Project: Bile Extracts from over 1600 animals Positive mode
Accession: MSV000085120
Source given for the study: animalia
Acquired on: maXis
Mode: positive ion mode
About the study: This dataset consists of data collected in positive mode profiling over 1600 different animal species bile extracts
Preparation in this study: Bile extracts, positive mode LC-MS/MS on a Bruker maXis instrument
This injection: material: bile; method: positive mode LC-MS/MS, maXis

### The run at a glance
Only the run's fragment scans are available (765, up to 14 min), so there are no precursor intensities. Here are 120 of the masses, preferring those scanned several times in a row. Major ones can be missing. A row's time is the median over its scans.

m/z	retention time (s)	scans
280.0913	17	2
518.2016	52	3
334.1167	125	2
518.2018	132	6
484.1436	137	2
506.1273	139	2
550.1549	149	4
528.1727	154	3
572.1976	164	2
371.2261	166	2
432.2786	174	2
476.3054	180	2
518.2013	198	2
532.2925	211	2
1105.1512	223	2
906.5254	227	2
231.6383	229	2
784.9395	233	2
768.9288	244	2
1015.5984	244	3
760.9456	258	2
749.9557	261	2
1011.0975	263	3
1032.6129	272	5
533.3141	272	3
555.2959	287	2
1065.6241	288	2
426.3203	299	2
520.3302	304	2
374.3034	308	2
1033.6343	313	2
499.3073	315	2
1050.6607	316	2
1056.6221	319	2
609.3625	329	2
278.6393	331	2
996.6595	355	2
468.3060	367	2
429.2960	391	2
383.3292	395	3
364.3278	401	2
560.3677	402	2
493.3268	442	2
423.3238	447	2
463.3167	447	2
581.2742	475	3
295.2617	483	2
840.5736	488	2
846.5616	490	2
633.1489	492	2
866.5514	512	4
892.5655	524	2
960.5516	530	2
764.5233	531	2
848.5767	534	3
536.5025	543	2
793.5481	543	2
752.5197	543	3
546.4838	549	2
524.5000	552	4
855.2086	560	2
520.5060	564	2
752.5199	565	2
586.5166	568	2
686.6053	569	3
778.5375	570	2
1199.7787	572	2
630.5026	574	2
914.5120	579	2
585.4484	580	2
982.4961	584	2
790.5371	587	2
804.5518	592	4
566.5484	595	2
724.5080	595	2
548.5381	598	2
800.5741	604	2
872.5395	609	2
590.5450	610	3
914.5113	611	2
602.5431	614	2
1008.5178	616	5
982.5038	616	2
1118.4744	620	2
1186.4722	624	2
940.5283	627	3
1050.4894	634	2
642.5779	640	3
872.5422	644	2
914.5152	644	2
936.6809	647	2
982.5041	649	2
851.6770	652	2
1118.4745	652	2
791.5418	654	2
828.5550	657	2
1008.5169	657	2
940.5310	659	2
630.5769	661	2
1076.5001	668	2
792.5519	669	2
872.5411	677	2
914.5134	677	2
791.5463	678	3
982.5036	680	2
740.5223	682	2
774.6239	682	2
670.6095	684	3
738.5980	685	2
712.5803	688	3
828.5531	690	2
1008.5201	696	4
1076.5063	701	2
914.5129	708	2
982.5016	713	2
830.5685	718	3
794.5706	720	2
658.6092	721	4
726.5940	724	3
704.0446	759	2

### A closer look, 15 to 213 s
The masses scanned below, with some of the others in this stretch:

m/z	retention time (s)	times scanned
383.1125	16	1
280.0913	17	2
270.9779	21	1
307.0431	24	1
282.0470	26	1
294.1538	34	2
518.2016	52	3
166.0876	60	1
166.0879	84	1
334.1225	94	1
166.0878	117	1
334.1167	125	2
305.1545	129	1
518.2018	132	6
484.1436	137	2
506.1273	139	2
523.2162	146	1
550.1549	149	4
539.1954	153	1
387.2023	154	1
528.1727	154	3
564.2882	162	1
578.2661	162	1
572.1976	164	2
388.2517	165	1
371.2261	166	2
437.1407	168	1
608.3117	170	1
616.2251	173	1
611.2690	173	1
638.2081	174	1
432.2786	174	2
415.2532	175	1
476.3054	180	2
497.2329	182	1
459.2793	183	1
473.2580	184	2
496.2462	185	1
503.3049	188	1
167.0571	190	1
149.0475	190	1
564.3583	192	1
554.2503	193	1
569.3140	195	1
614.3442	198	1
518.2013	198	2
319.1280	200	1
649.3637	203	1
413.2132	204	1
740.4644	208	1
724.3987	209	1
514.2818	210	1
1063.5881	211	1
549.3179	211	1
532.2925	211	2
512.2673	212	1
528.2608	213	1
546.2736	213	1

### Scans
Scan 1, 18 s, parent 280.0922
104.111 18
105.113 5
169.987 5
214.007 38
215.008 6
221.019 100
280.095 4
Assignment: [M+Na]+ of C8H20NO6P, probably Glycero-3-phosphocholine, C[N+](C)(C)CCOP(=O)([O-])OCC(O)CO. (p = 0.81).
Peaks:
- 221.019 = C5H11NaO6P+ from *CCOP(=O)([O-])OCC(O)CO
- 280.095 = C8H20NNaO6P+ (precursor)
Ranked candidates for C8H20NO6P [M+Na]+:
- 0.81 Glycero-3-phosphocholine, C[N+](C)(C)CCOP(=O)([O-])OCC(O)CO
- 0.05 beta-glycerylphosphocholine, C[N+](C)(C)CCOP(=O)([O-])OC(CO)CO
- 0.14 something else

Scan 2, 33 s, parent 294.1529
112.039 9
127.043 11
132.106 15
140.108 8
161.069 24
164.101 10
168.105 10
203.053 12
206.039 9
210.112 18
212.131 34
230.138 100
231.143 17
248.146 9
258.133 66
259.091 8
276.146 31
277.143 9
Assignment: Ion C12H24NO7+, likely [M+H]+ of C12H23NO7; structure open. (p = 0.95).
Peaks:
- 112.039 = C5H6NO2+
- 140.108 = C8H14NO+
- 210.112 = C11H16NO3+
- 230.138 = C11H20NO4+ (loss of CH2O2 + H2O)
- 258.133 = C12H20NO5+ (loss of 2 H2O)
- 276.146 = C12H22NO6+ (loss of H2O)
Ranked candidates for C12H23NO7 [M+H]+:
- 0.06 CC(C)CC(NC(C=O)C(O)C(O)C(O)CO)C(=O)O
- 0.05 CC(C)CC(NCC(=O)C(O)C(O)C(O)CO)C(=O)O
- 0.89 something else

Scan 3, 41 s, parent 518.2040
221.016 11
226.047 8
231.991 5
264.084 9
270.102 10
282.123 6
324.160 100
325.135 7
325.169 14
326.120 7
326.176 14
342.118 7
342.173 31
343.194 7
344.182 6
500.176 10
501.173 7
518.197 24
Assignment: Ion C26H32NO10+, likely [M+H]+ of C26H31NO10; structure open. A better scan would help confirm this. (p = 0.73).
Peaks:
- 324.160 = C20H22NO3+
- 326.176 = C20H24NO3+
- 342.118 = C15H20NO8+
- 342.173 = C20H24NO4+
- 501.173 = C26H29O10+ (loss of NH3)
- 518.197 = C26H32NO10+ (precursor)
Ranked candidates for C26H31NO10 [M+H]+:
- 0.27 Naltrexone-3-glucuronide, O=C(O)C1OC(Oc2ccc3c4c2OC2C(=O)CCC5(O)C(C3)N(CC3CC3)CCC425)C(O)C(O)C1O
- 0.05 O=C(O)C1OC(OC23CCC(=O)C4Oc5c(O)ccc6c5C42CCN(CC2CC2)C3C6)C(O)C(O)C1O (in silico)
- 0.68 something else

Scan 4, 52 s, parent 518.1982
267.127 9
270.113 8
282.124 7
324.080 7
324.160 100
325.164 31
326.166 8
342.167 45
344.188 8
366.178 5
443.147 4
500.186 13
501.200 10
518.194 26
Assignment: Tentatively Naltrexone-3-glucuronide, O=C(O)C1OC(Oc2ccc3c4c2OC2C(=O)CCC5(O)C(C3)N(CC3CC3)CCC425)C(O)C(O)C1O or a related isomer (C26H31NO10, [M+H]+). (p = 0.51). Class: Phenanthrenes and derivatives.
Peaks:
- 270.113 = C16H16NO3+
- 324.160 = C20H22NO3+
- 344.188 = C20H26NO4+
Ranked candidates for C26H31NO10 [M+H]+:
- 0.23 Naltrexone-3-glucuronide, O=C(O)C1OC(Oc2ccc3c4c2OC2C(=O)CCC5(O)C(C3)N(CC3CC3)CCC425)C(O)C(O)C1O
- 0.07 O=C(O)C1OC(OC23CCC(=O)C4Oc5c(O)ccc6c5C42CCN(CC2CC2)C3C6)C(O)C(O)C1O (in silico)
- 0.70 something else

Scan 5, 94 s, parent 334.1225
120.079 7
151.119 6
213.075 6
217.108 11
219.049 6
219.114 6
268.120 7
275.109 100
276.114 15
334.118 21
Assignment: Tentative formulas, best first: C16H20N3O3S+, score 0.10.

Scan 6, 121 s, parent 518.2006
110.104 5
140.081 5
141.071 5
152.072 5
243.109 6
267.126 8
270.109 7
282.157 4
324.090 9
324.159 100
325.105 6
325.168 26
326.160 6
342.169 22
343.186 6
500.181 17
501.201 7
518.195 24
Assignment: Tentative composition C26H32NO10+. (p = 0.55).
Peaks:
- 141.071 = C11H9+
- 152.072 = C8H10NO2+
- 243.109 = C8H19O8+
- 282.157 = C11H24NO7+
- 324.159 = C20H22NO3+
- 325.105 = C19H17O5+
- 326.160 = C16H24NO6+
- 342.169 = C20H24NO4+
Ranked candidates for C26H31NO10 [M+H]+:
- 0.34 Naltrexone-3-glucuronide, O=C(O)C1OC(Oc2ccc3c4c2OC2C(=O)CCC5(O)C(C3)N(CC3CC3)CCC425)C(O)C(O)C1O
- 0.66 something else

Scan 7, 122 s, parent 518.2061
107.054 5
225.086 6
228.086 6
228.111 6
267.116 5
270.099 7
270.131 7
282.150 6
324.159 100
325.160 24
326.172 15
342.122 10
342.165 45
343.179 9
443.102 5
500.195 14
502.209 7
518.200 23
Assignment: Tentative formulas, best first: C25H33N3O7P+, score 0.23. Precursor loses H2O to 500.195.

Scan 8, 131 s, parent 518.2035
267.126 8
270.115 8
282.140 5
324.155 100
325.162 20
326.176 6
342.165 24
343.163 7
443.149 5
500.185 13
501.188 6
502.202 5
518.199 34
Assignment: Ion formula C26H32NO10+; adduct and structure open. (p = 0.93). Class: Phenanthrenes and derivatives.
Peaks:
- 270.115 = C16H16NO3+
- 326.176 = C20H24NO3+
- 518.199 = C26H32NO10+ (precursor)

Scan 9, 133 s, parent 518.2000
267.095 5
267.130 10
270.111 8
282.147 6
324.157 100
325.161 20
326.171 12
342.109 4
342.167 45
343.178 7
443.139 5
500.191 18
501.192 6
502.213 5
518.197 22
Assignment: Tentatively Naltrexone-3-glucuronide, O=C(O)C1OC(Oc2ccc3c4c2OC2C(=O)CCC5(O)C(C3)N(CC3CC3)CCC425)C(O)C(O)C1O or a related isomer (C26H31NO10, [M+H]+). (p = 0.51).
Peaks:
- 270.111 = C16H16NO3+
- 500.191 = C26H30NO9+ (loss of H2O)
- 518.197 = C26H32NO10+ (precursor)
Ranked candidates for C26H31NO10 [M+H]+:
- 0.21 Naltrexone-3-glucuronide, O=C(O)C1OC(Oc2ccc3c4c2OC2C(=O)CCC5(O)C(C3)N(CC3CC3)CCC425)C(O)C(O)C1O
- 0.07 O=C(O)C1OC(OC23CCC(=O)C4Oc5c(O)ccc6c5C42CCN(CC2CC2)C3C6)C(O)C(O)C1O (in silico)
- 0.72 something else

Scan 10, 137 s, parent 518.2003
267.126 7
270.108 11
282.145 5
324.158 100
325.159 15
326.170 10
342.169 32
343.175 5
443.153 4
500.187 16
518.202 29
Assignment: Tentatively Naltrexone-3-glucuronide, O=C(O)C1OC(Oc2ccc3c4c2OC2C(=O)CCC5(O)C(C3)N(CC3CC3)CCC425)C(O)C(O)C1O or a related isomer (C26H31NO10, [M+H]+). (p = 0.51).
Peaks:
- 324.158 = C20H22NO3+
- 342.169 = C20H24NO4+
- 518.202 = C26H32NO10+ (precursor)
Ranked candidates for C26H31NO10 [M+H]+:
- 0.21 Naltrexone-3-glucuronide, O=C(O)C1OC(Oc2ccc3c4c2OC2C(=O)CCC5(O)C(C3)N(CC3CC3)CCC425)C(O)C(O)C1O
- 0.07 O=C(O)C1OC(OC23CCC(=O)C4Oc5c(O)ccc6c5C42CCN(CC2CC2)C3C6)C(O)C(O)C1O (in silico)
- 0.72 something else

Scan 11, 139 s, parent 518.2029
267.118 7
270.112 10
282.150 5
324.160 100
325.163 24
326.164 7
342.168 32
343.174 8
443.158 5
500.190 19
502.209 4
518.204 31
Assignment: Tentatively Naltrexone-3-glucuronide, O=C(O)C1OC(Oc2ccc3c4c2OC2C(=O)CCC5(O)C(C3)N(CC3CC3)CCC425)C(O)C(O)C1O or a related isomer (C26H31NO10, [M+H]+). (p = 0.51). Class: Phenanthrenes and derivatives.
Peaks:
- 267.118 = C21H15+
- 270.112 = C16H16NO3+
- 282.150 = C18H20NO2+
- 324.160 = C20H22NO3+
- 500.190 = C26H30NO9+ (loss of H2O)
- 518.204 = C26H32NO10+ (precursor)
Ranked candidates for C26H31NO10 [M+H]+:
- 0.21 Naltrexone-3-glucuronide, O=C(O)C1OC(Oc2ccc3c4c2OC2C(=O)CCC5(O)C(C3)N(CC3CC3)CCC425)C(O)C(O)C1O
- 0.07 O=C(O)C1OC(OC23CCC(=O)C4Oc5c(O)ccc6c5C42CCN(CC2CC2)C3C6)C(O)C(O)C1O (in silico)
- 0.72 something else

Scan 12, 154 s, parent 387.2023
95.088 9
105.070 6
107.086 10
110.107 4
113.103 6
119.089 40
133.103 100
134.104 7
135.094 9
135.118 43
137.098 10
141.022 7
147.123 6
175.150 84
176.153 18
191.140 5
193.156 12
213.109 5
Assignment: By mass alone: 135.118 C10H15+, 107.086 C8H11+, 105.070 C8H9+.

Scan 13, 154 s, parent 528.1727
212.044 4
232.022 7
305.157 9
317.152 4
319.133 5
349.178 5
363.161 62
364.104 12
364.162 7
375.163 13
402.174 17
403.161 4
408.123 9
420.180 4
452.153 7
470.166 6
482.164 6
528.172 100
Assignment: Tentative formulas, best first: C29H26N3O7+, score 0.09.

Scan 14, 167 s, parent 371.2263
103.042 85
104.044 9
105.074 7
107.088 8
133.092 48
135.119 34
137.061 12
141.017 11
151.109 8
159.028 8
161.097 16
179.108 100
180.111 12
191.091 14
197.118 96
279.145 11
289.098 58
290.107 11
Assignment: Tentative composition C16H35O9+. This ion alone may not settle the call. Much of the strong signal is not assigned to this ion.

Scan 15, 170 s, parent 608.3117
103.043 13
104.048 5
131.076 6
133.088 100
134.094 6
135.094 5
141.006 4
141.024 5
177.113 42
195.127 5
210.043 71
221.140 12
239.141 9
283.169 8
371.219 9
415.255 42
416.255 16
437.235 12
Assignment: Tentative composition C24H50NO16+. This ion alone may not settle the call. (p = 0.68).
Peaks:
- 177.113 = C8H17O4+
- 221.140 = C10H21O5+
- 283.169 = C19H23O2+
- 415.255 = C18H39O10+

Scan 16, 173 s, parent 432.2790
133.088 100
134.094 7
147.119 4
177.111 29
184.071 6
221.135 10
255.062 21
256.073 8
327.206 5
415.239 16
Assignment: Ion formula C18H42NO10+; adduct and structure open. A better scan would help confirm this. (p = 0.98).
Peaks:
- 177.111 = C8H17O4+

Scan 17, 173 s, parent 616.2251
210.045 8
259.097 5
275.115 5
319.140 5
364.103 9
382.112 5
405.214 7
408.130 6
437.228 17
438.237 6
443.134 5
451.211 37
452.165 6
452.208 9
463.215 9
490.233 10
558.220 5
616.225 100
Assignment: Tentative formulas, best first: C33H34N3O9+, score 0.09.

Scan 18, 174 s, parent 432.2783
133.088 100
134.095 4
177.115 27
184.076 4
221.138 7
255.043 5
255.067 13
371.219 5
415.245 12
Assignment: Ion formula C18H42NO10+; adduct and structure open. (p = 1.00). Class: Organooxygen compounds.
Peaks:
- 184.076 = C12H10NO+
- 221.138 = C10H21O5+

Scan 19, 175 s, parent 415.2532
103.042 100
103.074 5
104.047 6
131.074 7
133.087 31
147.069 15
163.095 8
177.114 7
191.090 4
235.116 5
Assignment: Tentative composition C18H39O10+. A better scan would help confirm this. Much of the strong signal is not assigned to this ion.

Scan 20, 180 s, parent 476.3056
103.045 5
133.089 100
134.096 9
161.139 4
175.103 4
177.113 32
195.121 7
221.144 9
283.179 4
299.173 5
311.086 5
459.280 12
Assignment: Ion formula C20H46NO11+; adduct and structure open. (p = 0.99).
Peaks:
- 177.113 = C8H17O4+
- 299.173 = C12H27O8+
- 459.280 = C20H43O11+ (loss of NH3)

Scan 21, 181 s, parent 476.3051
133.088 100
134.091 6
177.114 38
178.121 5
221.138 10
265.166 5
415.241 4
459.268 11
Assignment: Ion formula C20H46NO11+; adduct and structure open. (p = 0.99).
Peaks:
- 177.114 = C8H17O4+
- 221.138 = C10H21O5+

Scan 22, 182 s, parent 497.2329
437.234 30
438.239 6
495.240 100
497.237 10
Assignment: Ion formula C20H42KO11+; adduct and structure open. This ion alone may not settle the call. Much of the strong signal is not assigned to this ion.

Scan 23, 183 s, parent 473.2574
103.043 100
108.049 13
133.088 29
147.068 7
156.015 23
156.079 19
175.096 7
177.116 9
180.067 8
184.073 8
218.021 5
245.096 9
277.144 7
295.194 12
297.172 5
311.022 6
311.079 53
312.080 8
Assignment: Tentative composition C20H41O12+. A better scan would help confirm this. Much of the strong signal is not assigned to this ion.

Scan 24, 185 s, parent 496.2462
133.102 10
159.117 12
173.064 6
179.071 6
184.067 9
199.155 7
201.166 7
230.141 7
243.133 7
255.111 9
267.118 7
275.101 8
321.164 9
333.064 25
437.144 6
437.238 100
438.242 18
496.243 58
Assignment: By mass alone: 159.117 C12H15+, 133.102 C10H13+.

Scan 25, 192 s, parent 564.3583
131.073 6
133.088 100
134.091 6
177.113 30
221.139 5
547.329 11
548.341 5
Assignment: Ion formula C24H54NO13+; adduct and structure open. (p = 0.97).
Peaks:
- 177.113 = C8H17O4+
- 221.139 = C10H21O5+
- 547.329 = C24H51O13+ (loss of NH3)

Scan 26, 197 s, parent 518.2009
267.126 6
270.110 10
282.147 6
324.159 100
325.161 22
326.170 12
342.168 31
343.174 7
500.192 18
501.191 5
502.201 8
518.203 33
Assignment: Tentatively Naltrexone-3-glucuronide, O=C(O)C1OC(Oc2ccc3c4c2OC2C(=O)CCC5(O)C(C3)N(CC3CC3)CCC425)C(O)C(O)C1O or a related isomer (C26H31NO10, [M+H]+). (p = 0.51).
Peaks:
- 324.159 = C20H22NO3+
- 500.192 = C26H30NO9+ (loss of H2O)
- 518.203 = C26H32NO10+ (precursor)
Ranked candidates for C26H31NO10 [M+H]+:
- 0.21 Naltrexone-3-glucuronide, O=C(O)C1OC(Oc2ccc3c4c2OC2C(=O)CCC5(O)C(C3)N(CC3CC3)CCC425)C(O)C(O)C1O
- 0.07 O=C(O)C1OC(OC23CCC(=O)C4Oc5c(O)ccc6c5C42CCN(CC2CC2)C3C6)C(O)C(O)C1O (in silico)
- 0.72 something else

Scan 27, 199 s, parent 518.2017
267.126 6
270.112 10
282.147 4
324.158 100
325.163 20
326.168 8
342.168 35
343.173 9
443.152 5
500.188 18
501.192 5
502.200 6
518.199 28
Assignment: Tentatively Naltrexone-3-glucuronide, O=C(O)C1OC(Oc2ccc3c4c2OC2C(=O)CCC5(O)C(C3)N(CC3CC3)CCC425)C(O)C(O)C1O or a related isomer (C26H31NO10, [M+H]+). (p = 0.51).
Peaks:
- 270.112 = C16H16NO3+
- 500.188 = C26H30NO9+ (loss of H2O)
- 518.199 = C26H32NO10+ (precursor)
Ranked candidates for C26H31NO10 [M+H]+:
- 0.21 Naltrexone-3-glucuronide, O=C(O)C1OC(Oc2ccc3c4c2OC2C(=O)CCC5(O)C(C3)N(CC3CC3)CCC425)C(O)C(O)C1O
- 0.07 O=C(O)C1OC(OC23CCC(=O)C4Oc5c(O)ccc6c5C42CCN(CC2CC2)C3C6)C(O)C(O)C1O (in silico)
- 0.72 something else

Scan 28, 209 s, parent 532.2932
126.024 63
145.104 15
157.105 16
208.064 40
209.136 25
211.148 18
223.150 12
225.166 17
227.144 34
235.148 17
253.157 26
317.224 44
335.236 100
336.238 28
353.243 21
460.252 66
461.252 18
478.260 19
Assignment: Ion C26H46NO8S+, likely [M+H]+ of C26H45NO8S; structure open. (p = 0.98).
Peaks:
- 145.104 = C8H17S+
- 157.105 = C9H17S+
- 208.064 = C7H14NO4S+
- 209.136 = C13H21S+
- 211.148 = C16H19+
- 223.150 = C17H19+
- 227.144 = C16H19O+
- 235.148 = C18H19+
- 253.157 = C18H21O+
- 317.224 = C24H29+
- 335.236 = C24H31O+
- 460.252 = C26H38NO4S+
Ranked candidates for C26H45NO8S [M+H]+:
- 0.04 CC(CCC(=O)NCCS(=O)(=O)O)C1CCC2(O)C3C(O)CC4CC(O)CC(O)C4(C)C3CCC12C
- 0.03 CC(CCC(=O)NCCS(=O)(=O)O)C1CCC2C3C(O)C(O)C4CC(O)CCC4(C)C3CC(O)C12C (in silico)
- 0.03 CC(CCC(=O)NCCS(=O)(=O)O)C1CCC2C3C(O)CC4CC(O)CC(O)C4(C)C3CC(O)C12C (in silico)
- 0.90 something else

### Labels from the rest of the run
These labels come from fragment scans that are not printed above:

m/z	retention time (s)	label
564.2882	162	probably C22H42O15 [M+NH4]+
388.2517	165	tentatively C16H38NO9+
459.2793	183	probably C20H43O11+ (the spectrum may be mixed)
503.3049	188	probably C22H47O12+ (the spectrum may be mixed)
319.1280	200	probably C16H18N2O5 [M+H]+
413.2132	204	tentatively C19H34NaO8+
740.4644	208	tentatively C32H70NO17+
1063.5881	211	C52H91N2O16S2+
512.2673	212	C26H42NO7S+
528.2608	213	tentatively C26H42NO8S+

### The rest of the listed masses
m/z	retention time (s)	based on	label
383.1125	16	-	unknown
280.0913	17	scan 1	likely Glycero-3-phosphocholine, C8H20NO6P [M+Na]+
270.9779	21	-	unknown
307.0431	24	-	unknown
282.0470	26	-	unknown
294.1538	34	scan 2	probably C12H23NO7 [M+H]+
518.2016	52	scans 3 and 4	tentatively Naltrexone-3-glucuronide or an isomer, C26H31NO10 [M+H]+
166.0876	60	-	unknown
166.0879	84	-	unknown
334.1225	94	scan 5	unknown
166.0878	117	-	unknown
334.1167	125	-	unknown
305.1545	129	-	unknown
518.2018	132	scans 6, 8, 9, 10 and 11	tentatively Naltrexone-3-glucuronide or an isomer, C26H31NO10 [M+H]+
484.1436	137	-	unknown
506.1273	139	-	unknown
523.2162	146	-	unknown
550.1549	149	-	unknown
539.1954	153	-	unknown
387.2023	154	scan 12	unknown
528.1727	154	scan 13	unknown
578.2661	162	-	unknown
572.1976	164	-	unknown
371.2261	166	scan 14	tentatively C16H35O9+ (the spectrum may be mixed)
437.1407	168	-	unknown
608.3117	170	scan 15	tentatively C24H50NO16+
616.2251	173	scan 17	unknown
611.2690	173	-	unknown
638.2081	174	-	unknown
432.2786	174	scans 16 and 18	probably C18H42NO10+
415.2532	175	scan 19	tentatively C18H39O10+ (the spectrum may be mixed)
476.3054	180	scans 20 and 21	C20H46NO11+
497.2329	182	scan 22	probably C20H42KO11+ (the spectrum may be mixed)
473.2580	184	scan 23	tentatively C20H41O12+ (the spectrum may be mixed)
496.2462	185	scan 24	unknown
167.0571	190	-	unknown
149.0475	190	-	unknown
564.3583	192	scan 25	C24H54NO13+
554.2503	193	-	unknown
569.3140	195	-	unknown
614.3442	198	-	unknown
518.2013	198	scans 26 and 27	tentatively Naltrexone-3-glucuronide or an isomer, C26H31NO10 [M+H]+
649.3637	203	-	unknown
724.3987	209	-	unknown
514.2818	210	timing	probably [M+H-H2O]+ of the molecule that gives 532.2925 (C26H45NO8S)
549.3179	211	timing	probably [M+NH4]+ of the molecule that gives 532.2925 (C26H45NO8S)
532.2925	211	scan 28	probably C26H45NO8S [M+H]+
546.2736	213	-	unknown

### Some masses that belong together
- At 211 s, 3 masses probably come from one molecule, C26H45NO8S: 532.2925 [M+H]+, 549.3179 [M+NH4]+ and 514.2818 [M+H-H2O]+.